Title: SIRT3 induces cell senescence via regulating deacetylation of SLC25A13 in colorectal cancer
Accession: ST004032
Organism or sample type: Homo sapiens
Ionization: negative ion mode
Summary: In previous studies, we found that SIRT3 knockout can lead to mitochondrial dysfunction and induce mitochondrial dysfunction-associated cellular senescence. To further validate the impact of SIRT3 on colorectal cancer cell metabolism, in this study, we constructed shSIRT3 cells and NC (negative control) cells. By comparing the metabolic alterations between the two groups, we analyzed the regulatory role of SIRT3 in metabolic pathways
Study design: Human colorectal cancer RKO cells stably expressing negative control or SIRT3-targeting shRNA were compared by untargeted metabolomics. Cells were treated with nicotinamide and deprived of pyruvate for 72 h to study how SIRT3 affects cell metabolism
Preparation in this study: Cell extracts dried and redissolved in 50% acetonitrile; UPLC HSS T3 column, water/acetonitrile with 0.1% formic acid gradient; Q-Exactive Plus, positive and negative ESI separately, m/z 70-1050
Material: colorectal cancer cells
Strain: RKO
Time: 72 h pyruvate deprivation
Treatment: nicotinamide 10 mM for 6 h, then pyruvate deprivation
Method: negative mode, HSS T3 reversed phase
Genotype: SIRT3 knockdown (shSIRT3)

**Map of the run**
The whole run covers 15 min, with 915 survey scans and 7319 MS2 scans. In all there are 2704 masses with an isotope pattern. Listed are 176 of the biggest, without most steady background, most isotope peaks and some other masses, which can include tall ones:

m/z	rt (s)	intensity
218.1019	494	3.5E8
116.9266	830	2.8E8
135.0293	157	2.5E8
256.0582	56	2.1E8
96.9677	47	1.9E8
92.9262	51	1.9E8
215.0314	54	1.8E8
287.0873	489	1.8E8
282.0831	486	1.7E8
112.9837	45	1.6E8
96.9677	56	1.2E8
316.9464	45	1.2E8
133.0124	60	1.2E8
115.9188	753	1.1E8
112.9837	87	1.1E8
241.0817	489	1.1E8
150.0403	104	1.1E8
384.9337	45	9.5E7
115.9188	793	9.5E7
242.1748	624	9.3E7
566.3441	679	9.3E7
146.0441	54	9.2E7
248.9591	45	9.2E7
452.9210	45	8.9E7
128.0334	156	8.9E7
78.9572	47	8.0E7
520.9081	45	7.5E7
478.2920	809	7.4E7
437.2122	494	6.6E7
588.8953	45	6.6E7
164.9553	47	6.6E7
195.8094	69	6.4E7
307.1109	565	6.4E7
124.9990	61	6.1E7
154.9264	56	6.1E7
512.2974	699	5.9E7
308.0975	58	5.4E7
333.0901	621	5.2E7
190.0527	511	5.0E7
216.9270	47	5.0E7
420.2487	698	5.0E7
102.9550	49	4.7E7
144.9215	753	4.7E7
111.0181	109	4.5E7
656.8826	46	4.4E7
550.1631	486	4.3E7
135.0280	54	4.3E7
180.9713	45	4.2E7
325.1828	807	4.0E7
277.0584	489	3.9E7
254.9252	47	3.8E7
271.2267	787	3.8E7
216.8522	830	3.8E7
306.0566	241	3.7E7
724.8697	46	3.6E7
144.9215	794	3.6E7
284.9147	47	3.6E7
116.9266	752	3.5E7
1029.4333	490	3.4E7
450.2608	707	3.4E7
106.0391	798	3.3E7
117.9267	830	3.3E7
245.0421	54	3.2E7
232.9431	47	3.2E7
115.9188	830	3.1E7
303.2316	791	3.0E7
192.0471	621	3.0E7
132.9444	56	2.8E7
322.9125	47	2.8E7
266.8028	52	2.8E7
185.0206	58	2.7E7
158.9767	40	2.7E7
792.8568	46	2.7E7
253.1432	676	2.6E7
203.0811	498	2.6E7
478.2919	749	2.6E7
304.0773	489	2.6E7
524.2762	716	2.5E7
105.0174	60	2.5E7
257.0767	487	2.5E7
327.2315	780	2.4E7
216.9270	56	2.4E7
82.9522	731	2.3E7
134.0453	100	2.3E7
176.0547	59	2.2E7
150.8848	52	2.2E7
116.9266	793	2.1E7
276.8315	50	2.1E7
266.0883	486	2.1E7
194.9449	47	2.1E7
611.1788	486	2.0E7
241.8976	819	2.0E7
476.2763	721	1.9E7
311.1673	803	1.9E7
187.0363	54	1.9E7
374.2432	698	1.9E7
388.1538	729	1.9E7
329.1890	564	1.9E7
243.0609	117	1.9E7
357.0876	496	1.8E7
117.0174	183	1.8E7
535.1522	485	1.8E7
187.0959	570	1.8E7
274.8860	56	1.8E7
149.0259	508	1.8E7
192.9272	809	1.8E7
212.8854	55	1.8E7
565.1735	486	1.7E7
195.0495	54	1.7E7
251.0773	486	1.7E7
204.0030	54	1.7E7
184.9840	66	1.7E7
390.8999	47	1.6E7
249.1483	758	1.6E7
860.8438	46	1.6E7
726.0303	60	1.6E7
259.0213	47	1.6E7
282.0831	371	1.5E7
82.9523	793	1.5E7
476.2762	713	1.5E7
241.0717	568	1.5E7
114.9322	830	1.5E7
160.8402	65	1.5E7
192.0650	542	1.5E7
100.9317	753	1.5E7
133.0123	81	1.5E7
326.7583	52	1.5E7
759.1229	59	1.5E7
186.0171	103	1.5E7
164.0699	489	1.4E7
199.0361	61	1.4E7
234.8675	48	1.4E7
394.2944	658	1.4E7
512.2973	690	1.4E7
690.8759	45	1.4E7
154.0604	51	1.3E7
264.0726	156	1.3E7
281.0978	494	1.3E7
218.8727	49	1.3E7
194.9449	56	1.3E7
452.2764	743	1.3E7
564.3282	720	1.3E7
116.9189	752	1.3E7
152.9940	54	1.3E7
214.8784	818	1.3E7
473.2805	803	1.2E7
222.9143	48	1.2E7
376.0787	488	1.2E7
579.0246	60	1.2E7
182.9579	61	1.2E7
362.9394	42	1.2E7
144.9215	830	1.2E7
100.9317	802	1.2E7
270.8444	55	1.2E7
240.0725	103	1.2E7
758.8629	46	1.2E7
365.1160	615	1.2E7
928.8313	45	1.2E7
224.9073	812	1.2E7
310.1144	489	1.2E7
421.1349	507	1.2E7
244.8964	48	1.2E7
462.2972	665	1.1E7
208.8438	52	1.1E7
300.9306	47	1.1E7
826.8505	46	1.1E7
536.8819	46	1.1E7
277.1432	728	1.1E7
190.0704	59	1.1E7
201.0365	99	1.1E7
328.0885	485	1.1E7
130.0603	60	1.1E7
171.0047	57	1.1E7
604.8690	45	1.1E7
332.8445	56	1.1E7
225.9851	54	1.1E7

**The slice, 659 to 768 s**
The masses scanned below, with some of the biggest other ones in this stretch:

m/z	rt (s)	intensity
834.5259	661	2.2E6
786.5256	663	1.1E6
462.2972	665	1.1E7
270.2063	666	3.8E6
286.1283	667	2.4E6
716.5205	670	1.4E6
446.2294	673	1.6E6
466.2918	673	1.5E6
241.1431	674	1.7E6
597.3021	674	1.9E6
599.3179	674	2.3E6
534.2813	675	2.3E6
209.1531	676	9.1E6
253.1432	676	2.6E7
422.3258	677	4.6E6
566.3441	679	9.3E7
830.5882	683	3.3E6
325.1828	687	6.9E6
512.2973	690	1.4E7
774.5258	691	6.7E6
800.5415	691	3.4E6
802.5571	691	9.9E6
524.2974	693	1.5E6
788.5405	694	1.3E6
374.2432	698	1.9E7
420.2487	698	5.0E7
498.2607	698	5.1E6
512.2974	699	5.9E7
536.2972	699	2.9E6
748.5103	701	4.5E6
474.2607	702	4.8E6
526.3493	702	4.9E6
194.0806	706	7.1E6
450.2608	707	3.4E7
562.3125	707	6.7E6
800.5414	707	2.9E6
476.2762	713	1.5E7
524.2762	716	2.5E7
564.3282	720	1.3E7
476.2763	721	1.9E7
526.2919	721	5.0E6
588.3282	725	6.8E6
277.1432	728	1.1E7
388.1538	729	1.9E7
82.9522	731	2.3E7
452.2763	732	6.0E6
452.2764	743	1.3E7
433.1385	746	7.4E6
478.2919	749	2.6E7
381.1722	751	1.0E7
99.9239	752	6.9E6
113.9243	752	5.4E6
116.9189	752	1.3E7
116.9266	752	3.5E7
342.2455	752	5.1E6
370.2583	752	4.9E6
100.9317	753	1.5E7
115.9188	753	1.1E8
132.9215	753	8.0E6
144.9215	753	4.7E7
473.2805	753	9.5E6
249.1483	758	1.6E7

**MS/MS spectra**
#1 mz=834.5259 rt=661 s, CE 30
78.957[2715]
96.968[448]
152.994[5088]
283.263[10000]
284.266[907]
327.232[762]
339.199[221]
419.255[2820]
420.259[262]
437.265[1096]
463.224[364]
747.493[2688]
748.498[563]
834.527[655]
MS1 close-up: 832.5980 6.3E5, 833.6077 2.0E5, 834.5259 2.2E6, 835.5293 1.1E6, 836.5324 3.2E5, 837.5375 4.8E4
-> phosphatidylserine; PS 18:0_22:6; C46H78NO10P; [M-H]-.
Assigned peaks: m/z 152.994 C3H6O5P-; m/z 283.263 C18H35O2-; m/z 327.232 C22H31O2-; m/z 437.265 C21H42O7P-; m/z 747.493 C43H72O8P-; m/z 834.527 C46H77NO10P- precursor

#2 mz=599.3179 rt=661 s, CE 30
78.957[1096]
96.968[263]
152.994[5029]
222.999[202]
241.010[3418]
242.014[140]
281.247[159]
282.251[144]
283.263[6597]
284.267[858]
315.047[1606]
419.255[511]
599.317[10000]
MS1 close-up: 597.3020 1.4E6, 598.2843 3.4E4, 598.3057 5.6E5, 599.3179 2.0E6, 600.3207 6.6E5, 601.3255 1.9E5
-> Fragments are those of a lysophosphatidylinositol. Mass fits LPI 18:0, C27H53O12P, as [M-H]-. The spectrum gives chain length, not branching or attachment site.
Assigned peaks: m/z 152.994 C3H6O5P-; m/z 241.010 C6H10O8P-; m/z 283.263 C18H35O2-; m/z 315.047 C9H16O10P-; m/z 419.255 C21H40O6P-; m/z 599.317 C27H52O12P- precursor

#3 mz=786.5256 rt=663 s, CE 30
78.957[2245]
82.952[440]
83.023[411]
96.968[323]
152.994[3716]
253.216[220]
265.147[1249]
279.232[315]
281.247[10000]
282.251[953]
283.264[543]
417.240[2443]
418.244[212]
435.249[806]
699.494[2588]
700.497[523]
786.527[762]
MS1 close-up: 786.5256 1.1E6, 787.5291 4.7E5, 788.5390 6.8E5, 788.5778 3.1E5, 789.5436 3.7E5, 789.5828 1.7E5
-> [M-H]- of PS 18:1_18:1, C42H78NO10P (rule-based lipid annotation).
Assigned peaks: m/z 152.994 C3H6O5P-; m/z 281.247 C18H33O2-; m/z 435.249 C21H40O7P-; m/z 699.494 C39H72O8P-; m/z 786.527 C42H77NO10P- precursor

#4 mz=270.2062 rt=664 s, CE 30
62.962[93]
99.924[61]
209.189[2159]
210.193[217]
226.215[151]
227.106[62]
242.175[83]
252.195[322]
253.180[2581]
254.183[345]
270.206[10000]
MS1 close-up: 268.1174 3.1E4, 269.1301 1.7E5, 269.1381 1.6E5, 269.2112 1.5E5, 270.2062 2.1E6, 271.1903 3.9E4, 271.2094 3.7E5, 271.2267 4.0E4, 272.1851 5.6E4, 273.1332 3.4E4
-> Ion C15H28NO3-, likely [M-H]- of C15H29NO3; structure open. Estimated probability 0.99. Likely class: Fatty Acyls.
Possible structures for C15H29NO3 [M-H]- (probability): 15-amino-15-oxopentadecanoic acid, NC(=O)CCCCCCCCCCCCCC(=O)O (in silico): 0.20; other: 0.80
Assigned peaks: m/z 209.189 C14H25O-; m/z 226.215 C14H28NO-; m/z 252.195 C15H26NO2-; m/z 253.180 C15H25O3-; m/z 270.206 C15H28NO3- precursor

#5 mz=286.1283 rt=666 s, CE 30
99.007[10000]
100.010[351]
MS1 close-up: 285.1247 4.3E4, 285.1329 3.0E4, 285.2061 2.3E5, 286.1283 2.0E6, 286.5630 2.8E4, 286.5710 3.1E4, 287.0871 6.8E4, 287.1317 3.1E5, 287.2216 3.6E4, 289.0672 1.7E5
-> Tentative composition C13H20NO6-. Much of the strong signal is not assigned to this ion.

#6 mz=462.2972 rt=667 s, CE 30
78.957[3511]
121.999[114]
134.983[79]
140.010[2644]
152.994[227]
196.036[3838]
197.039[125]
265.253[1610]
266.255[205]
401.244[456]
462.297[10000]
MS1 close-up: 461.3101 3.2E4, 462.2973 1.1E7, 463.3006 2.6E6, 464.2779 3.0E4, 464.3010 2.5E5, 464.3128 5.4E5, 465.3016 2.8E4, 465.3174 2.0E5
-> Ion formula C23H45NO6P-; adduct and structure open. Estimated probability 1.00.
Assigned peaks: m/z 140.010 C2H7NO4P-; m/z 152.994 C3H6O5P-; m/z 196.036 C5H11NO5P-; m/z 265.253 C18H33O-; m/z 401.244 C21H38O5P-; m/z 462.297 C23H45NO6P- precursor

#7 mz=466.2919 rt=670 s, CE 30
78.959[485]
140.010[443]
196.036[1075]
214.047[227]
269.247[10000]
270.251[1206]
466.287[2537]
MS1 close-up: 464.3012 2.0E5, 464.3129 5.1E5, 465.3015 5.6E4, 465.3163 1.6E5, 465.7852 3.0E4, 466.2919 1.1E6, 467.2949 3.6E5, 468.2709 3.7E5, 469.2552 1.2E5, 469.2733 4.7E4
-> [M-H]- of LPE 17:0, C22H46NO7P (rule-based lipid annotation). The spectrum gives chain length, not branching or attachment site.
Assigned peaks: m/z 78.959 O3P-; m/z 196.036 C5H11NO5P-; m/z 269.247 C17H33O2-; m/z 466.287 C22H45NO7P- precursor

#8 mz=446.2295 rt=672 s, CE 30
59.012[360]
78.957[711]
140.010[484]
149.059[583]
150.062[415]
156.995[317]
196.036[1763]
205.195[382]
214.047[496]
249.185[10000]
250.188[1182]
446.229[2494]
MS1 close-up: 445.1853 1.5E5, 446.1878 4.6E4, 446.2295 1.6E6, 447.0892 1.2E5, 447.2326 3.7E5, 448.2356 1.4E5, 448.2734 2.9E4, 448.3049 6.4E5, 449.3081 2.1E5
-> Fragments are those of a lysophosphatidylethanolamine. Mass fits LPE 16:3, C21H38NO7P, as [M-H]-.
Assigned peaks: m/z 149.059 C9H9O2-; m/z 196.036 C5H11NO5P-; m/z 214.047 C5H13NO6P-; m/z 249.185 C16H25O2-; m/z 446.229 C21H37NO7P- precursor

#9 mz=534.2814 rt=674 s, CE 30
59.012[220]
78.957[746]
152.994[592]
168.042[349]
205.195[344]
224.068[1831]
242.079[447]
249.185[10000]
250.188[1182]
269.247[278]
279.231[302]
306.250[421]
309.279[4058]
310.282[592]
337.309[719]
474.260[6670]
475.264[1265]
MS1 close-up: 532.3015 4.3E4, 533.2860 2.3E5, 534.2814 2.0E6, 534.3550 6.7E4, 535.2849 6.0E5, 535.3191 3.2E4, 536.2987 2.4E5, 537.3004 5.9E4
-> Appears at about the same time as scan 7, and the two masses fit one molecule, C22H46NO7P, as [M-H]- there and [M-H+HCOONa]- here. From this scan alone: LPC 16:3, C24H44NO7P, [M+HCOO]-; lysophosphatidylcholine by its class-specific fragments.
Assigned peaks: m/z 152.994 C3H6O5P-; m/z 224.068 C7H15NO5P-; m/z 242.079 C7H17NO6P-; m/z 249.185 C16H25O2-; m/z 474.260 C23H41NO7P-

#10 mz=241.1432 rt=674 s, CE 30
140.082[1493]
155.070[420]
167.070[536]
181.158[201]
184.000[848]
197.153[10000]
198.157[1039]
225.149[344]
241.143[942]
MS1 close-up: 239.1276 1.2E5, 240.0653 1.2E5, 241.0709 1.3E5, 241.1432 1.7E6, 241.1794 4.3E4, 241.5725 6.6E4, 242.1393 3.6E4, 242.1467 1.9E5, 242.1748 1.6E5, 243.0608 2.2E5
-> Ion C13H21O4-, likely [M-H]- of C13H22O4; structure open. Estimated probability 0.95.
Assigned peaks: m/z 155.070 C8H11O3-; m/z 167.070 C9H11O3-; m/z 197.153 C12H21O2-; m/z 241.143 C13H21O4- precursor

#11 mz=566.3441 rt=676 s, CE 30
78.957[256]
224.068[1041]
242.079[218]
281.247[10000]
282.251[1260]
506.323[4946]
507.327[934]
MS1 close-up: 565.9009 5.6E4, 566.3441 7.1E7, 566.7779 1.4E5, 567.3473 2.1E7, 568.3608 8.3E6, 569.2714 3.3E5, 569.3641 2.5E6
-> Lipid: LPC 18:1 (C26H52NO7P, [M+HCOO]-).
Assigned peaks: m/z 224.068 C7H15NO5P-; m/z 281.247 C18H33O2-; m/z 506.323 C25H49NO7P-

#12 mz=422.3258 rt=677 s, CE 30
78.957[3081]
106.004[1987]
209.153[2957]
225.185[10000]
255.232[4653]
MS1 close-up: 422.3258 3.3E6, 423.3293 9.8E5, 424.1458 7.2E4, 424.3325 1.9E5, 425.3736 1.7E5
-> Ion formula C25H44NO4-; adduct and structure open. Estimated probability 0.94.
Assigned peaks: m/z 209.153 C13H21O2-; m/z 225.185 C14H25O2-; m/z 255.232 C16H31O2-

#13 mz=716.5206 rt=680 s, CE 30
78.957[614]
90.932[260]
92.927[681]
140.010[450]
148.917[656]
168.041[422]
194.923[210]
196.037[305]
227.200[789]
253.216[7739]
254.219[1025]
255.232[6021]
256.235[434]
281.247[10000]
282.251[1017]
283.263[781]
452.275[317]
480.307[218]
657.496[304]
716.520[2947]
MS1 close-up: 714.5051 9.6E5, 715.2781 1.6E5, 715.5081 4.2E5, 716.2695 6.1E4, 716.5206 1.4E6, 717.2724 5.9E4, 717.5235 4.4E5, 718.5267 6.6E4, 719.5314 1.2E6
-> phosphatidylethanolamine; PE 16:0_18:1; C39H76NO8P; [M-H]-. Double-bond positions are not determined.
Assigned peaks: m/z 140.010 C2H7NO4P-; m/z 168.041 C4H11NO4P-; m/z 227.200 C14H27O2-; m/z 253.216 C16H29O2-; m/z 255.232 C16H31O2-; m/z 281.247 C18H33O2-; m/z 283.263 C18H35O2-; m/z 716.520 C39H75NO8P- precursor

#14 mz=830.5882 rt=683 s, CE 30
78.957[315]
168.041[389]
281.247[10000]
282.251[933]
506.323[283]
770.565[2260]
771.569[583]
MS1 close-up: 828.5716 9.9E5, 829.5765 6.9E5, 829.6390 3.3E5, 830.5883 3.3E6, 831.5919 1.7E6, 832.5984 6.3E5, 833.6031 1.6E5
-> The fragments point to phosphatidylcholine: PC 18:1_18:1, C44H84NO8P, [M+HCOO]-.
Assigned peaks: m/z 281.247 C18H33O2-; m/z 770.565 C43H81NO8P-

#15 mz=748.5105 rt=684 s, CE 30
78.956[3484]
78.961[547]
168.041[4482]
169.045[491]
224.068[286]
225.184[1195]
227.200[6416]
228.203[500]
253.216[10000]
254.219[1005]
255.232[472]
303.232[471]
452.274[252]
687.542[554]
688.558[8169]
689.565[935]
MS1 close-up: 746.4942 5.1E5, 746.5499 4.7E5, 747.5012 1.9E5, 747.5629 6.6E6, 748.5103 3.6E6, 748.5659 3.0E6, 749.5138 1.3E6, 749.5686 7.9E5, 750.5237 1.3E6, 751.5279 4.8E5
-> Ion C39H75NO10P-, likely [M+HCOO]- of C38H74NO8P; structure open. Estimated probability 0.97.
Assigned peaks: m/z 168.041 C4H11NO4P-; m/z 225.184 C14H25O2-; m/z 227.200 C14H27O2-; m/z 253.216 C16H29O2-; m/z 255.232 C16H31O2-

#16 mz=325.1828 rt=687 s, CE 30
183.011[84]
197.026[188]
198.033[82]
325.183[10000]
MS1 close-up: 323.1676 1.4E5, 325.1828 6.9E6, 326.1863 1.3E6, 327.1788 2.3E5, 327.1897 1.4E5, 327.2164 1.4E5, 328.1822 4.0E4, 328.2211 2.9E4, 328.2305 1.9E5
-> Ion C18H29O3S-, likely [M-H]- of C18H30O3S; structure open. Estimated probability 0.99.
Possible structures for C18H30O3S [M-H]- (probability): 4-dodecan-3-ylbenzenesulfonic acid, CCCCCCCCCC(CC)c1ccc(S(=O)(=O)O)cc1: 0.28; other: 0.72
Assigned peaks: m/z 183.011 C8H7O3S-; m/z 197.026 C9H9O3S-; m/z 325.183 C18H29O3S- precursor

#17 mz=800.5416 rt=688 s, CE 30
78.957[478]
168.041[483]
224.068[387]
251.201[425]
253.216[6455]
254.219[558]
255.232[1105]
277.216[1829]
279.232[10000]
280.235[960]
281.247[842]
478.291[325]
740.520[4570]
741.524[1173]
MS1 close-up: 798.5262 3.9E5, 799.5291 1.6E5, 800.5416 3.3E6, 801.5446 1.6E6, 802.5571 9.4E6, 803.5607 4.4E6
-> The fragments point to phosphatidylcholine: PC 16:1_18:2, C42H78NO8P, [M+HCOO]-. Chain lengths come from the fragments; sn-positions and double-bond positions are open.
Assigned peaks: m/z 168.041 C4H11NO4P-; m/z 251.201 C16H27O2-; m/z 253.216 C16H29O2-; m/z 255.232 C16H31O2-; m/z 277.216 C18H29O2-; m/z 279.232 C18H31O2-; m/z 281.247 C18H33O2-; m/z 740.520 C41H75NO8P-

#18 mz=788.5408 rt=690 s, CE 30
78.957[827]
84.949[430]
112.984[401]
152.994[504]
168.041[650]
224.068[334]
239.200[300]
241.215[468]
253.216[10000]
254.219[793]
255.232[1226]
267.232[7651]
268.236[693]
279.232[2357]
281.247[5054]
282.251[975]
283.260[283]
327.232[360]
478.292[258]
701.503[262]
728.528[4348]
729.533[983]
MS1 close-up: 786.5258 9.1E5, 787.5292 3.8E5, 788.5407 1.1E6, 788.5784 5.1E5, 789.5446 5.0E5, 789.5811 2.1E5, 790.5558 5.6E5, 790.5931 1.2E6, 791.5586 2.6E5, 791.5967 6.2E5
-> Ion formula C42H79NO10P-; adduct and structure open. Estimated probability 0.98.
Assigned peaks: m/z 152.994 C3H6O5P-; m/z 168.041 C4H11NO4P-; m/z 241.215 C15H29O2-; m/z 253.216 C16H29O2-; m/z 255.232 C16H31O2-; m/z 267.232 C17H31O2-; m/z 279.232 C18H31O2-; m/z 281.247 C18H33O2-

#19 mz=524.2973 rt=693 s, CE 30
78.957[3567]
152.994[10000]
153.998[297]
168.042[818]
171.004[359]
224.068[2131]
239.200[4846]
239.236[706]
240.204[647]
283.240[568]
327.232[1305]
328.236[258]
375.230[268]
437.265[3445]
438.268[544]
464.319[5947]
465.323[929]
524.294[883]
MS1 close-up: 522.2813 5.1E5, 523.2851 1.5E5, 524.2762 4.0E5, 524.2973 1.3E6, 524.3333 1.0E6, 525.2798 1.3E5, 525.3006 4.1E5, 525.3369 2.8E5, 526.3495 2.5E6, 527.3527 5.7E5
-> Ion formula C24H47NO9P-; adduct and structure open. Estimated probability 0.99. Likely class: Glycerophospholipids.
Assigned peaks: m/z 152.994 C3H6O5P-; m/z 168.042 C4H11NO4P-; m/z 224.068 C7H15NO5P-; m/z 239.200 C15H27O2-; m/z 239.236 C16H31O-; m/z 327.232 C22H31O2-; m/z 437.265 C21H42O7P-; m/z 524.294 C24H47NO9P- precursor

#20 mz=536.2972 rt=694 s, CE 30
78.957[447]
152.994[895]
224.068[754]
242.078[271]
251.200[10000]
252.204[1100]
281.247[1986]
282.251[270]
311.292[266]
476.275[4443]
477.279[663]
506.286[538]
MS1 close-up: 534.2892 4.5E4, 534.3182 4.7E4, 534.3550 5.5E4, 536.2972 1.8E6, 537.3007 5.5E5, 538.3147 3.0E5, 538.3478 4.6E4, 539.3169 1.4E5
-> Fragments are those of a lysophosphatidylcholine. Mass fits LPC 16:2, C24H46NO7P, as [M+HCOO]-.
Assigned peaks: m/z 152.994 C3H6O5P-; m/z 224.068 C7H15NO5P-; m/z 251.200 C16H27O2-; m/z 476.275 C23H43NO7P-; m/z 506.286 C24H45NO8P-

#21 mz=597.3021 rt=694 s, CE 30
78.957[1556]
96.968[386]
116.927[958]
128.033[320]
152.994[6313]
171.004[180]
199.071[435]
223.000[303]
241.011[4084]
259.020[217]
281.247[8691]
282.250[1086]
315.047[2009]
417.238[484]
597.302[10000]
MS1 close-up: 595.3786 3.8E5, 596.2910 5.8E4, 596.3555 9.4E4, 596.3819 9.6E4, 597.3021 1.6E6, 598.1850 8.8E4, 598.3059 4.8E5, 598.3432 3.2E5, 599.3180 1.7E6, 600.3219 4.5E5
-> LPI 18:1, C27H51O12P, [M-H]-; lysophosphatidylinositol by its class-specific fragments.
Assigned peaks: m/z 152.994 C3H6O5P-; m/z 241.011 C6H10O8P-; m/z 281.247 C18H33O2-; m/z 315.047 C9H16O10P-; m/z 417.238 C21H38O6P-; m/z 597.302 C27H50O12P- precursor

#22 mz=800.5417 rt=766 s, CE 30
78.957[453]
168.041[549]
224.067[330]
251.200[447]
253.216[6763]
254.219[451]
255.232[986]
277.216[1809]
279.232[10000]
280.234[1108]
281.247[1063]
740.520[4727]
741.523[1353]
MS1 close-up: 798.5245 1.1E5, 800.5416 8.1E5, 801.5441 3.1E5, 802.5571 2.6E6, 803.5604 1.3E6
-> Fragments are those of a phosphatidylcholine. Mass fits PC 16:1_18:2, C42H78NO8P, as [M+HCOO]-.
Assigned peaks: m/z 168.041 C4H11NO4P-; m/z 251.200 C16H27O2-; m/z 253.216 C16H29O2-; m/z 255.232 C16H31O2-; m/z 277.216 C18H29O2-; m/z 279.232 C18H31O2-; m/z 281.247 C18H33O2-; m/z 740.520 C41H75NO8P-

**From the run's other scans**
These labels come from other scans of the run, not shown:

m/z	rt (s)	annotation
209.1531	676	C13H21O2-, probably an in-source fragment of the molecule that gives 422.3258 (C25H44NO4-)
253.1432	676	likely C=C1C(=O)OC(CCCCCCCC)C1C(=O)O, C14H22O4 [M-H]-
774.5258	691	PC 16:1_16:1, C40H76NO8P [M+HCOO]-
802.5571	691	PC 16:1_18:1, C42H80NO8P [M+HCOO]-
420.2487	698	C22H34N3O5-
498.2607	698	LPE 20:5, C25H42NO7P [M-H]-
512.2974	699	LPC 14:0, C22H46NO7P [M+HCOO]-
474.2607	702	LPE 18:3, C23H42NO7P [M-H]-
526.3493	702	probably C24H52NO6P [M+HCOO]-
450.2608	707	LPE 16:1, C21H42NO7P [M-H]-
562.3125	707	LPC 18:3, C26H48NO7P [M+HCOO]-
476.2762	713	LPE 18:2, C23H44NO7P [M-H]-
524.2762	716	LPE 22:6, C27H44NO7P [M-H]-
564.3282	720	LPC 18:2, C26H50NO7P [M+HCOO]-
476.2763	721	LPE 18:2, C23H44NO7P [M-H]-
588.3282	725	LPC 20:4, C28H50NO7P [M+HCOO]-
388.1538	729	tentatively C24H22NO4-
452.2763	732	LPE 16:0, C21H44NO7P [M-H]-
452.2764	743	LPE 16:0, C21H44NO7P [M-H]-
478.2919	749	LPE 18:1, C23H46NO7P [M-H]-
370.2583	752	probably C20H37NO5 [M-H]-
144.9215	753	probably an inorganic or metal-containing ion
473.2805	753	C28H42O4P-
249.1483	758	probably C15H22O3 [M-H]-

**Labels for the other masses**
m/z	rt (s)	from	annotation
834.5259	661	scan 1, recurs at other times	PS 18:0_22:6, C46H78NO10P [M-H]- (perhaps background, or a peak's tail)
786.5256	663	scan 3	PS 18:1_18:1, C42H78NO10P [M-H]-
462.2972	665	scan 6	C23H45NO6P-
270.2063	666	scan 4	probably C15H29NO3 [M-H]-
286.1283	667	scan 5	tentatively C13H20NO6- (the spectrum may be mixed)
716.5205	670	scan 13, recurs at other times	PE 16:0_18:1, C39H76NO8P [M-H]- (perhaps background, or a peak's tail)
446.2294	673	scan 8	LPE 16:3, C21H38NO7P [M-H]-
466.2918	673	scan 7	LPE 17:0, C22H46NO7P [M-H]-
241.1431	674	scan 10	probably C13H22O4 [M-H]-
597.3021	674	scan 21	LPI 18:1, C27H51O12P [M-H]-
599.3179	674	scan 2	LPI 18:0, C27H53O12P [M-H]-
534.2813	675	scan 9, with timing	LPC 16:3, C24H44NO7P [M+HCOO]-, though it may just be [M-H+HCOONa]- of the molecule that gives 466.2918 (LPE 17:0)
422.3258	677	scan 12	C25H44NO4-
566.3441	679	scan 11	LPC 18:1, C26H52NO7P [M+HCOO]-
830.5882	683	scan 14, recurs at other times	PC 18:1_18:1, C44H84NO8P [M+HCOO]- (perhaps background, or a peak's tail)
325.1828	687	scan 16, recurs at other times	probably C18H30O3S [M-H]- (perhaps background, or a peak's tail)
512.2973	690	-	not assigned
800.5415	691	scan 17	PC 16:1_18:2, C42H78NO8P [M+HCOO]-
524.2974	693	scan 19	C24H47NO9P-
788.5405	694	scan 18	C42H79NO10P-
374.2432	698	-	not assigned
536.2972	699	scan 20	LPC 16:2, C24H46NO7P [M+HCOO]-
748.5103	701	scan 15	probably C38H74NO8P [M+HCOO]-
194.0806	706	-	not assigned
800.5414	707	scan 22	PC 16:1_18:2, C42H78NO8P [M+HCOO]-
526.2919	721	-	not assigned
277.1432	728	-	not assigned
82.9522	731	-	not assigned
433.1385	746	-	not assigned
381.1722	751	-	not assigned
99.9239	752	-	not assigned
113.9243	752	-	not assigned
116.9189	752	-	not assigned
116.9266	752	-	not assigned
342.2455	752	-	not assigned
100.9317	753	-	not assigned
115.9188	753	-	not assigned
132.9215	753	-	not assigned